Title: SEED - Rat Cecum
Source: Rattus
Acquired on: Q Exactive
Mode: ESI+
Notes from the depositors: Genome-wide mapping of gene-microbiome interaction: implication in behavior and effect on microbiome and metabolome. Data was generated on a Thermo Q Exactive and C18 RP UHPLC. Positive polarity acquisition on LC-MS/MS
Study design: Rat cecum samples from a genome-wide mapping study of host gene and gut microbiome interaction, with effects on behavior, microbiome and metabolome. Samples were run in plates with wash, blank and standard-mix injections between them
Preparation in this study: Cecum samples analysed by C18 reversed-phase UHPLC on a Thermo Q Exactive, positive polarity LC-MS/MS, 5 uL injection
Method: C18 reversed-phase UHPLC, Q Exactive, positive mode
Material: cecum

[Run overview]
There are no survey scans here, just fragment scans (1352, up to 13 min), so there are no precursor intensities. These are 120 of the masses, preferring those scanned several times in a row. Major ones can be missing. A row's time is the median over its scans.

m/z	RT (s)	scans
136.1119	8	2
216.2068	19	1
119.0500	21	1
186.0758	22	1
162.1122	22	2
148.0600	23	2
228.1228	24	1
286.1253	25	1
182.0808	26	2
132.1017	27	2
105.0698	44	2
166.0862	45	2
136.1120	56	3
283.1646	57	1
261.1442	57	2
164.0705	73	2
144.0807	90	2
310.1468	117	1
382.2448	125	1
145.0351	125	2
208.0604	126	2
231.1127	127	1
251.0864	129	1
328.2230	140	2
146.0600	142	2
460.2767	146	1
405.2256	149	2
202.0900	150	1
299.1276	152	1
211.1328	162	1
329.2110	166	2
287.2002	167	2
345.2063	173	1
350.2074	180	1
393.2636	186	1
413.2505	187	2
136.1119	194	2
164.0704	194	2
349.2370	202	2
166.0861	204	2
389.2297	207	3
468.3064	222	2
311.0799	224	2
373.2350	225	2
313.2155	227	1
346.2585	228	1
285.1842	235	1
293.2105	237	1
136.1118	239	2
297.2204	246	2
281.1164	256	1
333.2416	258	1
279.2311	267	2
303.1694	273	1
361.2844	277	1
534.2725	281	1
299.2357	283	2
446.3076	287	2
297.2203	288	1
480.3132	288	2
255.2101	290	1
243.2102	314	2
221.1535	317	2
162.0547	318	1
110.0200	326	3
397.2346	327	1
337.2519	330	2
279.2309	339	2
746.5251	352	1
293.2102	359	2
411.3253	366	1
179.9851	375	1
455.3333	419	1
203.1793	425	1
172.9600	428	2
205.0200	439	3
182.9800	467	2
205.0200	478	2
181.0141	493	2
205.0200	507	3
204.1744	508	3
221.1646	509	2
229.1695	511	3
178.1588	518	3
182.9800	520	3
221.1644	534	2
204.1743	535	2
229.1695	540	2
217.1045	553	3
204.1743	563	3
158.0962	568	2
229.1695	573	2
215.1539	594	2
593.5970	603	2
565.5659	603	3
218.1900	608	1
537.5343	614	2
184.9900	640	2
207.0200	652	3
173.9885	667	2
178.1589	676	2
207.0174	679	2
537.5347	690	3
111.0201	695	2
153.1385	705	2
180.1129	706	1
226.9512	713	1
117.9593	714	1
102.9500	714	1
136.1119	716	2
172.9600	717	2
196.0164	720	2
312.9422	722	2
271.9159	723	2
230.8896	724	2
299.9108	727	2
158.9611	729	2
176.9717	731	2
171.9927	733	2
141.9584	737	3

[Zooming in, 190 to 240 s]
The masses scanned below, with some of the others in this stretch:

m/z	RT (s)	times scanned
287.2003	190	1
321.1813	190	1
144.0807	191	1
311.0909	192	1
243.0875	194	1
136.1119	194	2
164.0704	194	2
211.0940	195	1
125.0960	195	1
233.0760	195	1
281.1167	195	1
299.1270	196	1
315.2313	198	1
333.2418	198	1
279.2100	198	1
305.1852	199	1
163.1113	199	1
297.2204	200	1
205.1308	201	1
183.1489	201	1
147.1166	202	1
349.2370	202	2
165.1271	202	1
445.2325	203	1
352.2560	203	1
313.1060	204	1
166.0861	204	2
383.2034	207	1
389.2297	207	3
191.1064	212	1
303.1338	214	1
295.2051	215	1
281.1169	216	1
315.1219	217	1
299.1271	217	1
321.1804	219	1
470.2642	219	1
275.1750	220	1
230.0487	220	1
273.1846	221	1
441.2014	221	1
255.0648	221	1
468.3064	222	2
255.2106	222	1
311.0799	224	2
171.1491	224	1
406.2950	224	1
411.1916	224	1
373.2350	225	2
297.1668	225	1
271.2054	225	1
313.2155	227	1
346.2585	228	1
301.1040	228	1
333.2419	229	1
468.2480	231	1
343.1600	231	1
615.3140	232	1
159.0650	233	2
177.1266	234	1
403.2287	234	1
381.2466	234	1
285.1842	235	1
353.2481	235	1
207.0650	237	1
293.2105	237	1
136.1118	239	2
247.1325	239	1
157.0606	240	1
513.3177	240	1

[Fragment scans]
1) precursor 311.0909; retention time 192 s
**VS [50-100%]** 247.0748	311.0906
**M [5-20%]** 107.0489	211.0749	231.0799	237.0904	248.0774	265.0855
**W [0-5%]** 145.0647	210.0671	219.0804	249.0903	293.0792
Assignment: Ion C18H15O5+, likely [M+H]+ of C18H14O5; structure open.
Peak assignments:
- 107.0489 C7H7O+
- 211.0749 C14H11O2+
- 231.0799 C17H11O+
- 237.0904 C16H13O2+
- 247.0748 C17H11O2+
- 265.0855 C17H13O3+
- 311.0906 C18H15O5+ precursor

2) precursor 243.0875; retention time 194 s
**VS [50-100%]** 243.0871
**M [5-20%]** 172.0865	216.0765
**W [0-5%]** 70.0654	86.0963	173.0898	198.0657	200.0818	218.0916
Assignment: lumichrome, Cc1cc2nc3[nH]c(=O)[nH]c(=O)c3nc2cc1C; C12H10N4O2, [M+H]+. No standard was run. Likely class: Pteridines and derivatives.
Peak assignments:
- 172.0865 C10H10N3+
- 198.0657 C11H8N3O+
- 200.0818 C11H10N3O+
- 216.0765 C11H10N3O2+
- 243.0871 C12H11N4O2+ precursor
Chance of each structure for C12H10N4O2 [M+H]+:
- lumichrome, Cc1cc2nc3[nH]c(=O)[nH]c(=O)c3nc2cc1C, p=0.95
- other, p=0.05

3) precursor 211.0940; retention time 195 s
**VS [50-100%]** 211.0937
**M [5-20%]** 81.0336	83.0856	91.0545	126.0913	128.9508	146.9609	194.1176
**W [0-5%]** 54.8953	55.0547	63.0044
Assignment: Small ions: 83.0856 C6H11+, 55.0547 C4H7+. No confident formula. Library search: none.

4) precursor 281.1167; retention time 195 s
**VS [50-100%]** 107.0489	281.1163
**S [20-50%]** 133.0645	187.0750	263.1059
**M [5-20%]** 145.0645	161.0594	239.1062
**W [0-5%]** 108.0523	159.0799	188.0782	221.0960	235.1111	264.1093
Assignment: Composition C18H17O3+; not identified further.
Peak assignments:
- 107.0489 C7H7O+
- 133.0645 C9H9O+
- 145.0645 C10H9O+
- 159.0799 C11H11O+
- 161.0594 C10H9O2+
- 187.0750 C12H11O2+
- 235.1111 C17H15O+
- 239.1062 C16H15O2+
- 263.1059 C18H15O2+
- 281.1163 C18H17O3+ precursor

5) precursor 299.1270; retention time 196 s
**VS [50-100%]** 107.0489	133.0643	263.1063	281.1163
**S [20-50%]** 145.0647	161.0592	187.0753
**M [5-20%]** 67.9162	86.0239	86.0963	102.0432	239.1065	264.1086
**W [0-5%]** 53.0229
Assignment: C18H18O4, seen as [M+H]+. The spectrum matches Enterolactone, O=C1OCC(Cc2cccc(O)c2)C1Cc1cccc(O)c1 (MSI level 2). (Lignans, neolignans and related compounds > Furanoid lignans).
Peak assignments:
- 107.0489 C7H7O+ (*Cc1cccc(O)c1)
- 133.0643 C9H9O+
- 145.0647 C10H9O+
- 161.0592 C10H9O2+
- 187.0753 C12H11O2+
- 239.1065 C16H15O2+
- 263.1063 C18H15O2+
- 281.1163 C18H17O3+

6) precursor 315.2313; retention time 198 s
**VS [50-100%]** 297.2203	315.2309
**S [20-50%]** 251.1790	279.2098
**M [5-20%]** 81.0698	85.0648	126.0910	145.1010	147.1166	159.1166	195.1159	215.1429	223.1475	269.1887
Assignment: Composition C21H31O2+; not identified further. Likely class: Steroids and steroid derivatives.
Peak assignments:
- 81.0698 C6H9+
- 85.0648 C5H9O+
- 145.1010 C11H13+
- 147.1166 C11H15+
- 159.1166 C12H15+
- 215.1429 C15H19O+
- 251.1790 C19H23+
- 269.1887 C19H25O+
- 279.2098 C21H27+
- 297.2203 C21H29O+
- 315.2309 C21H31O2+ precursor
Chance of each structure:
- 7-Dehydropregnenolone, CC(=O)C1CCC2C3=CC=C4CC(O)CCC4(C)C3CCC12C as [M+H]+, p=0.23
- Alfaxalone, CC(=O)C1CCC2C3CCC4CC(O)CCC4(C)C3C(=O)CC12C as [M+H-H2O]+, p=0.14
- 7alpha-hydroxypregnenolone, CC(=O)C1CCC2C3C(O)C=C4CC(O)CCC4(C)C3CCC12C as [M+H-H2O]+, p=0.03
- other, p=0.60

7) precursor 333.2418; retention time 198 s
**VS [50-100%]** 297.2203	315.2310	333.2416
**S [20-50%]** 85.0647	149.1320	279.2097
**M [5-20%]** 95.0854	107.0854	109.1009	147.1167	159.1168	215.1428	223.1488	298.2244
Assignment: C21H32O3, [M+H]+: Alfaxalone or an isomer (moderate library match). CC(=O)C1CCC2C3CCC4CC(O)CCC4(C)C3C(=O)CC12C. Class: Lipids and lipid-like molecules > Steroids and steroid derivatives.
Peak assignments:
- 85.0647 C5H9O+
- 95.0854 C7H11+
- 107.0854 C8H11+
- 109.1009 C8H13+
- 147.1167 C11H15+
- 149.1320 C11H17+
- 159.1168 C12H15+
- 215.1428 C15H19O+
- 279.2097 C21H27+
- 297.2203 C21H29O+
- 315.2310 C21H31O2+
- 333.2416 C21H33O3+ precursor

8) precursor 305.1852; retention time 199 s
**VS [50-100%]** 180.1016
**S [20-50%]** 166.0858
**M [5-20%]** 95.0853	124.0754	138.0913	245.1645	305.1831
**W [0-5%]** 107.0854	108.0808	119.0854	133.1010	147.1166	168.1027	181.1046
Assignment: Composition C17H25N2O3+; not identified further.
Peak assignments:
- 95.0853 C7H11+
- 124.0754 C7H10NO+
- 138.0913 C8H12NO+
- 166.0858 C9H12NO2+
- 180.1016 C10H14NO2+
- 245.1645 C15H21N2O+
- 305.1831 C17H25N2O3+ precursor

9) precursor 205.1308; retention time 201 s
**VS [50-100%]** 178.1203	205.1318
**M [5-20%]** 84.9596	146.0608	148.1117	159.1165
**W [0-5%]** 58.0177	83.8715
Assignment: Composition C10H18N2NaO+; not identified further.
Peak assignments:
- 148.1117 C10H14N+
- 178.1203 C9H17NNaO+
- 205.1318 C10H18N2NaO+ precursor

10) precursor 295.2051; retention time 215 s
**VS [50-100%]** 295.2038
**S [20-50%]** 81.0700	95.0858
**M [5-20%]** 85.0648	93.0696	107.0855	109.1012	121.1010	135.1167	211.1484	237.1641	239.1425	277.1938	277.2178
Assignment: [M+H-H2O]+ of C21H28O2; best candidate, uncertain: dydrogesterone, CC(=O)C1CCC2C3C=CC4=CC(=O)CCC4(C)C3CCC12C.
Peak assignments:
- 81.0700 C6H9+
- 85.0648 C5H9O+
- 93.0696 C7H9+
- 95.0858 C7H11+
- 107.0855 C8H11+
- 109.1012 C8H13+
- 121.1010 C9H13+
- 135.1167 C10H15+
- 211.1484 C16H19+
- 237.1641 C18H21+
- 239.1425 C17H19O+
- 277.1938 C21H25+
- 295.2038 C21H27O+ precursor
Chance of each structure:
- dydrogesterone, CC(=O)C1CCC2C3C=CC4=CC(=O)CCC4(C)C3CCC12C as [M+H-H2O]+, p=0.58
- CC(=O)C1CCC2c3cc4c(c(C)c3CCC12C)CC(O)CC4 as [M+H-H2O]+, p=0.07
- CC(=O)C1CCC2C3CCc4cc(C)ccc4C3=CCC12C as [M+H]+, p=0.03
- other, p=0.32

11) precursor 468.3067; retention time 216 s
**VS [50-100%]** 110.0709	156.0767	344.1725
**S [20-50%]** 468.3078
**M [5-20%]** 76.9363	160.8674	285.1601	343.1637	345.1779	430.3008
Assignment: Composition C24H42N3O6+; not identified further. Likely class: Carboxylic acids and derivatives. A better scan would help confirm this.
Peak assignments:
- 110.0709 C5H8N3+
- 156.0767 C6H10N3O2+
- 468.3078 C24H42N3O6+ precursor

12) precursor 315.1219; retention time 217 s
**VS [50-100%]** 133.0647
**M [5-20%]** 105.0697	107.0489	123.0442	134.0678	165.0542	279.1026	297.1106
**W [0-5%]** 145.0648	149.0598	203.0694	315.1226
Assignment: Ion C18H19O5+, likely [M+H]+ of C18H18O5; structure open. Likely class: Furanoid lignans.
Peak assignments:
- 105.0697 C8H9+
- 107.0489 C7H7O+
- 123.0442 C7H7O2+
- 133.0647 C9H9O+
- 145.0648 C10H9O+
- 165.0542 C9H9O3+
- 297.1106 C18H17O4+
- 315.1226 C18H19O5+ precursor
Chance of each structure for C18H18O5 [M+H]+:
- 5-Hydroxyenterolactone, O=C1OCC(Cc2cccc(O)c2)C1Cc1cc(O)cc(O)c1, p=0.26
- 4'-Hydroxyenterolactone, O=C1OCC(Cc2ccc(O)c(O)c2)C1Cc1cccc(O)c1, p=0.10
- 4-Hydroxyenterolactone, O=C1OCC(Cc2cccc(O)c2)C1Cc1ccc(O)c(O)c1, p=0.08
- 6'-Hydroxyenterolactone, O=C1OCC(Cc2cc(O)ccc2O)C1Cc1cccc(O)c1, p=0.04
- 6-Hydroxyenterolactone, O=C1OCC(Cc2cccc(O)c2)C1Cc1cc(O)ccc1O, p=0.04
- other, p=0.48

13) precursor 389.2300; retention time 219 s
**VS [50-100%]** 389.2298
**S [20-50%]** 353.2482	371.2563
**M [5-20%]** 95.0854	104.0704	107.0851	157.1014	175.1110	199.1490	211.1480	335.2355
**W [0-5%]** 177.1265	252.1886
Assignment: Composition C21H34NaO5+; not identified further. A better scan would help confirm this.

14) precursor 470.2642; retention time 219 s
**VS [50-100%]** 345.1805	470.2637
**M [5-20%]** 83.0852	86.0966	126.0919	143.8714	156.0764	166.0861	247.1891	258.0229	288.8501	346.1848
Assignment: Ion formula probably C26H36N3O5+. May be an in-source fragment.
Peak assignments:
- 83.0852 C6H11+
- 86.0966 C5H12N+
- 126.0919 C7H12NO+
- 156.0764 C6H10N3O2+
- 166.0861 C9H12NO2+
- 247.1891 C13H27O4+
- 345.1805 C19H25N2O4+
- 470.2637 C26H36N3O5+ precursor

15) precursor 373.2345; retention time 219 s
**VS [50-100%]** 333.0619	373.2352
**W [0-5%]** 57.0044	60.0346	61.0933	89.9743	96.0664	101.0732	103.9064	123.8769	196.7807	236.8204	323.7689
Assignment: Ion formula probably C21H34NaO4+. A better scan would help confirm this.

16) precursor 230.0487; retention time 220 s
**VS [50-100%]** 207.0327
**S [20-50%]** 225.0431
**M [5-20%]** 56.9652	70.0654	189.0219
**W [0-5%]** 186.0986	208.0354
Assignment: Likely siloxane background ion.

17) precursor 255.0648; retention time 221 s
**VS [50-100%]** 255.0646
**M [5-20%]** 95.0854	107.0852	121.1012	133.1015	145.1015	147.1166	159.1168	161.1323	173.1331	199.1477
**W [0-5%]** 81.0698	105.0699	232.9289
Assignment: Small ions: 81.0698 C6H9+. No confident formula. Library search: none.

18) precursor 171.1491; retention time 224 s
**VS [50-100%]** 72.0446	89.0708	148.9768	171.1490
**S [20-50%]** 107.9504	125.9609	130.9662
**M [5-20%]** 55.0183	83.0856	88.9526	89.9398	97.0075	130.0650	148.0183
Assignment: Ion formula probably C9H19N2O+.

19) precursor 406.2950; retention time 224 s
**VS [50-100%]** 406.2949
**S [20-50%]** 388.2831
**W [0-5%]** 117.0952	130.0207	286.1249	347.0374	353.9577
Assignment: Ion formula probably C24H40NO4+.
Peak assignments:
- 388.2831 C24H38NO3+
- 406.2949 C24H40NO4+ precursor

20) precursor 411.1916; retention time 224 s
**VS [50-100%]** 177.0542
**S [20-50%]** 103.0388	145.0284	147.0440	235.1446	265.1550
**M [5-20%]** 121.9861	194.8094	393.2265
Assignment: [M+H]+ of C23H26N2O5, probably COc1cc(C=CC(=O)NCCCCNC(=O)C=Cc2ccc(O)cc2)ccc1O. Likely class: Cinnamic acids and derivatives.
Peak assignments:
- 103.0388 C4H7O3+
- 145.0284 C9H5O2+
- 147.0440 C9H7O2+ coumaroyl acylium
- 177.0542 C10H9O3+ feruloyl acylium
- 235.1446 C13H19N2O2+ (*NCCCCNC(=O)C=Cc1ccc(O)cc1)
- 265.1550 C14H21N2O3+
Chance of each structure for C23H26N2O5 [M+H]+:
- COc1cc(C=CC(=O)NCCCCNC(=O)C=Cc2ccc(O)cc2)ccc1O, p=0.71
- Coumaroyl feruloylputrescine, COc1cc(C=CC(=O)N(CCCCN)C(=O)C=Cc2ccc(O)cc2)ccc1O, p=0.04
- other, p=0.25

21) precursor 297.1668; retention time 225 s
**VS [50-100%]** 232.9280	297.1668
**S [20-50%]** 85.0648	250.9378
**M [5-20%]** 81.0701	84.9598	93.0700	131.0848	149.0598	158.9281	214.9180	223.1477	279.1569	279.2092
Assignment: Likely inorganic or metal-containing ion. A better scan would help confirm this.

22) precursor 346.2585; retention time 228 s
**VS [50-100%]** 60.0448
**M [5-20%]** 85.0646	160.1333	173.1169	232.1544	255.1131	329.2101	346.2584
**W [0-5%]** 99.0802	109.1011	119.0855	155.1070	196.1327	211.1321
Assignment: Ion formula probably C18H36NO5+. A better scan would help confirm this.
Peak assignments:
- 60.0448 C2H6NO+
- 85.0646 C5H9O+
- 155.1070 C9H15O2+
- 160.1333 C8H18NO2+
- 173.1169 C9H17O3+
- 232.1544 C11H22NO4+
- 346.2584 C18H36NO5+ precursor

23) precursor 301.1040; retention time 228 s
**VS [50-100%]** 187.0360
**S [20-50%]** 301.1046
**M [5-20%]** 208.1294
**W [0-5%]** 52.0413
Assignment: Ion formula probably C15H18NaO5+.
Peak assignments:
- 187.0360 C9H8NaO3+
- 301.1046 C15H18NaO5+ precursor

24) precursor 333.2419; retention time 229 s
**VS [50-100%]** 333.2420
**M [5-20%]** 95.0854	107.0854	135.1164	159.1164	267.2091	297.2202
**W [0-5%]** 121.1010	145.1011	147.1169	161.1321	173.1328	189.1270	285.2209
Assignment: Tentatively Alfaxalone, CC(=O)C1CCC2C3CCC4CC(O)CCC4(C)C3C(=O)CC12C or a related isomer (C21H32O3, [M+H]+). Likely class: Steroids and steroid derivatives.
Peak assignments:
- 95.0854 C7H11+
- 107.0854 C8H11+
- 121.1010 C9H13+
- 135.1164 C10H15+
- 145.1011 C11H13+
- 147.1169 C11H15+
- 159.1164 C12H15+
- 161.1321 C12H17+
- 173.1328 C13H17+
- 189.1270 C13H17O+
- 285.2209 C20H29O+
- 297.2202 C21H29O+
- 333.2420 C21H33O3+ precursor
Chance of each structure for C21H32O3 [M+H]+:
- Alfaxalone, CC(=O)C1CCC2C3CCC4CC(O)CCC4(C)C3C(=O)CC12C, p=0.46
- CC(=O)C1CCC2C3CCC4CC(O)CCC4(C)C3C3OC3C12C, p=0.06
- other, p=0.48

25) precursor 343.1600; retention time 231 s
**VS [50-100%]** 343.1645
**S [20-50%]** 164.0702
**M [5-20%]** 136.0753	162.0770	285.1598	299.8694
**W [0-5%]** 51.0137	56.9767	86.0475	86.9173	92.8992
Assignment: Small ions: 162.0770 C7H8N5+, 136.0753 C8H10NO+. No confident formula. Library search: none.

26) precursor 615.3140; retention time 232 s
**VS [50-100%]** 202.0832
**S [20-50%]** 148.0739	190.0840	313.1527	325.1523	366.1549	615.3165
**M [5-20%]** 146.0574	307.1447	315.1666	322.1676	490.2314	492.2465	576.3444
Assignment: [M+Na]+ of C33H44N4O6; best candidate, uncertain: Urobilinogen, CCC1=C(C)C(Cc2[nH]c(Cc3[nH]c(CC4NC(=O)C(C)=C4CC)c(C)c3CCC(=O)O)c(CCC(=O)O)c2C)NC1=O. Likely class: Tetrapyrroles and derivatives.
Peak assignments:
- 146.0574 C7H9NNaO+
- 190.0840 C9H13NNaO2+
- 202.0832 C10H13NNaO2+
- 313.1527 C16H22N2NaO3+
- 325.1523 C17H22N2NaO3+
- 366.1549 C19H23N2NaO4+•
- 492.2465 C26H35N3NaO5+
- 615.3165 C33H44N4NaO6+ precursor
Chance of each structure for C33H44N4O6 [M+Na]+:
- Urobilinogen, CCC1=C(C)C(Cc2[nH]c(Cc3[nH]c(CC4NC(=O)C(C)=C4CC)c(C)c3CCC(=O)O)c(CCC(=O)O)c2C)NC1=O, p=0.68
- CCC1=C(C)C(Cc2[nH]c(Cc3[nH]c(CC4NC(=O)C(CC)=C4C)c(C)c3CCC(=O)O)c(CCC(=O)O)c2C)NC1=O, p=0.08
- other, p=0.24

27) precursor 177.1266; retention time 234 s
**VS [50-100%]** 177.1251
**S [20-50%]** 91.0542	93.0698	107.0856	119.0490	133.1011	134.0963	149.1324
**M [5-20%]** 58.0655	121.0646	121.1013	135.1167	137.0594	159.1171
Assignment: Neutral losses: H2O to 159.1171, CO to 149.1324, C2H2O to 135.1167, C4H8 to 121.0646. Small ions: 159.1171 C12H15+, 149.1324 C11H17+, 135.1167 C10H15+, 134.0963 C9H12N+, 133.1011 C10H13+, 121.1013 C9H13+, 121.0646 C8H9O+, 107.0856 C8H11+, 93.0698 C7H9+, 91.0542 C7H7+. No confident formula. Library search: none.

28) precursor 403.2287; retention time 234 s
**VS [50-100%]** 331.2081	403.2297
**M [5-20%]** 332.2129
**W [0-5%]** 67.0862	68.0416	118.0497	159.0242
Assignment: Ion C18H36NaO8+, likely [M+Na]+ of C18H36O8; structure open. Likely class: Carboxylic acids and derivatives.
Peak assignments:
- 331.2081 C15H32NaO6+
- 403.2297 C18H36NaO8+ precursor

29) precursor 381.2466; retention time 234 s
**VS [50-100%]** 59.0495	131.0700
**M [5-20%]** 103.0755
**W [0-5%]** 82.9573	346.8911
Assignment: Elutes with scan 28, and together they fit one molecule, C18H36O8, as [M+Na]+ there and [M+H]+ here. That would make the ion C18H37O8+.
Peak assignments:
- 59.0495 C3H7O+
- 103.0755 C5H11O2+
- 131.0700 C6H11O3+
Chance of each structure for C18H36O8 [M+H]+:
- CC(O)COC(C)COC(C)COC(C)COC(C)COC(C)C(=O)O (in silico), p=0.18
- CC(O)COC(C)COC(C)COC(C)C(=O)OC(C)COC(C)CO, p=0.05
- CC(O)COC(C)COC(C)COC(C)COC(C)COCCC(=O)O, p=0.03
- other, p=0.74

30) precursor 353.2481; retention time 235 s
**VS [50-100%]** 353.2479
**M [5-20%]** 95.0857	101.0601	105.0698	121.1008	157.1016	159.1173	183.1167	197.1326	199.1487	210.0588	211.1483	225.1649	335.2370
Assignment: Composition C24H33O2+; not identified further. Likely class: Steroids and steroid derivatives. A better scan would help confirm this.
Peak assignments:
- 95.0857 C7H11+
- 101.0601 C5H9O2+
- 105.0698 C8H9+
- 121.1008 C9H13+
- 157.1016 C12H13+
- 159.1173 C12H15+
- 183.1167 C14H15+
- 197.1326 C15H17+
- 199.1487 C15H19+
- 211.1483 C16H19+
- 335.2370 C24H31O+
- 353.2479 C24H33O2+ precursor

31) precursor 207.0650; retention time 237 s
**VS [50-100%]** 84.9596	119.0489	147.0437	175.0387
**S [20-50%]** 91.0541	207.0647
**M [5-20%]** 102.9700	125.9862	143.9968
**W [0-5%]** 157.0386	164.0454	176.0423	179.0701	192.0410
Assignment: [M+H-H2O]+ of C11H12O5; best candidate, uncertain: Sinapic acid, COc1cc(C=CC(=O)O)cc(OC)c1O. Likely class: Cinnamic acids and derivatives.
Peak assignments:
- 91.0541 C7H7+
- 119.0489 C8H7O+
- 147.0437 C9H7O2+
- 175.0387 C10H7O3+
- 179.0701 C10H11O3+
- 207.0647 C11H11O4+ precursor
Chance of each structure for C11H12O5 [M+H-H2O]+:
- Sinapic acid, COc1cc(C=CC(=O)O)cc(OC)c1O, p=0.64
- other, p=0.36

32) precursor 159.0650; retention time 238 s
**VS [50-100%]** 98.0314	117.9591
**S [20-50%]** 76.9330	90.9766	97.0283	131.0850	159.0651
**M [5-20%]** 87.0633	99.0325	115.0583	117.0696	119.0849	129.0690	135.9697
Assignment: Ion formula probably C7H11O4+. A better scan would help confirm this.

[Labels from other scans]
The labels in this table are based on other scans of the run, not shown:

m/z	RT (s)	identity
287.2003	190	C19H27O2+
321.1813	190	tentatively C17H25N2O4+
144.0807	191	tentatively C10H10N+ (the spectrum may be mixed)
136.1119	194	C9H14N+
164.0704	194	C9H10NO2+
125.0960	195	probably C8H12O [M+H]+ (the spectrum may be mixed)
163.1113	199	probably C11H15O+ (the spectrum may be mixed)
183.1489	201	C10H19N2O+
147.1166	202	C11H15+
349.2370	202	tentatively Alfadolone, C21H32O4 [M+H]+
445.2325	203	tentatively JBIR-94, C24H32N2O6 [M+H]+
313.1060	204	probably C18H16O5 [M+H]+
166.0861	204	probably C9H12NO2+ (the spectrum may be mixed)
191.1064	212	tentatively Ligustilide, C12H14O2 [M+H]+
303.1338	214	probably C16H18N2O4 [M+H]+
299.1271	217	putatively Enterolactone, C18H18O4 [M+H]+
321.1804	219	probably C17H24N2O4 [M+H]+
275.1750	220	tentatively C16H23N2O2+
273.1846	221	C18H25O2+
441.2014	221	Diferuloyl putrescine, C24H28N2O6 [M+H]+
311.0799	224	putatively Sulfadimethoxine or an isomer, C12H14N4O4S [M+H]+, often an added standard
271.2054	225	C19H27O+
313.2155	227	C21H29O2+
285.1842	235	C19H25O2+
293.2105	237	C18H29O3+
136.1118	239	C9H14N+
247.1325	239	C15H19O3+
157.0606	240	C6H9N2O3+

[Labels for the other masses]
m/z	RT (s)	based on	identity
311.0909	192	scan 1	probably C18H14O5 [M+H]+
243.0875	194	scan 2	lumichrome, C12H10N4O2 [M+H]+
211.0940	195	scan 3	unknown
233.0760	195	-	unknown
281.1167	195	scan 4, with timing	probably [M+H-H2O]+ of the molecule that gives 299.1270 (putatively Enterolactone)
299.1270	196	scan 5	putatively Enterolactone, C18H18O4 [M+H]+
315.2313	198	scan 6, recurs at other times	C21H31O2+ (perhaps background, or a peak's tail)
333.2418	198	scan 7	tentatively Alfaxalone or an isomer, C21H32O3 [M+H]+
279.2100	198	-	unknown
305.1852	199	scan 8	C17H25N2O3+
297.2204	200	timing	probably [M+H-2H2O]+ of the molecule that gives 333.2418 (tentatively Alfaxalone or an isomer)
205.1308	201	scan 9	C10H18N2NaO+
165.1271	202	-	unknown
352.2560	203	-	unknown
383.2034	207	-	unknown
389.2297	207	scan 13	probably C21H34NaO5+
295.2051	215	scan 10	tentatively dydrogesterone, C21H28O2 [M+H-H2O]+
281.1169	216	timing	probably [M+H-H2O]+ of the molecule that gives 299.1271 (putatively Enterolactone)
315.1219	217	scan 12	probably C18H18O5 [M+H]+
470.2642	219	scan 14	tentatively C26H36N3O5+
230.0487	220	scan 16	probably a siloxane background ion
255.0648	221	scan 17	unknown
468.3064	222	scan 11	probably C24H42N3O6+
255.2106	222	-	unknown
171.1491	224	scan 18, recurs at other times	tentatively C9H19N2O+ (perhaps background, or a peak's tail)
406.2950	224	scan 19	tentatively C24H40NO4+
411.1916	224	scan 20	likely COc1cc(C=CC(=O)NCCCCNC(=O)C=Cc2ccc(O)cc2)ccc1O, C23H26N2O5 [M+H]+
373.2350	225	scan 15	tentatively C21H34NaO4+
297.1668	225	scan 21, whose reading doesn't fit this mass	unknown
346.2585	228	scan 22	tentatively C18H36NO5+
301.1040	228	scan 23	tentatively C15H18NaO5+
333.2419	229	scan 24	tentatively Alfaxalone or an isomer, C21H32O3 [M+H]+
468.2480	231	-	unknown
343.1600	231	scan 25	unknown
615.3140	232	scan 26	tentatively Urobilinogen, C33H44N4O6 [M+Na]+
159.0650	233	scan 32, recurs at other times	tentatively C7H11O4+ (perhaps background, or a peak's tail)
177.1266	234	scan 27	unknown
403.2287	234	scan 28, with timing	probably [M+Na]+ of the molecule that gives 381.2466 (C18H36O8)
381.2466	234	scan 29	probably C18H36O8 [M+H]+
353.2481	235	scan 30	probably C24H33O2+
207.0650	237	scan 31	tentatively Sinapic acid, C11H12O5 [M+H-H2O]+
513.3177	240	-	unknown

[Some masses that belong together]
- At 196 s, 2 masses probably come from one molecule, putatively Enterolactone (C18H18O4): 299.1270 [M+H]+ and 281.1167 [M+H-H2O]+.
- At 198 s, 2 masses probably come from one molecule, tentatively Alfaxalone or an isomer (C21H32O3): 333.2418 [M+H]+ and 297.2204 [M+H-2H2O]+.
- At 217 s, 2 masses probably come from one molecule, putatively Enterolactone (C18H18O4): 299.1271 [M+H]+ and 281.1169 [M+H-H2O]+.
- At 234 s, 2 masses probably come from one molecule, C18H36O8: 381.2466 [M+H]+ and 403.2287 [M+Na]+.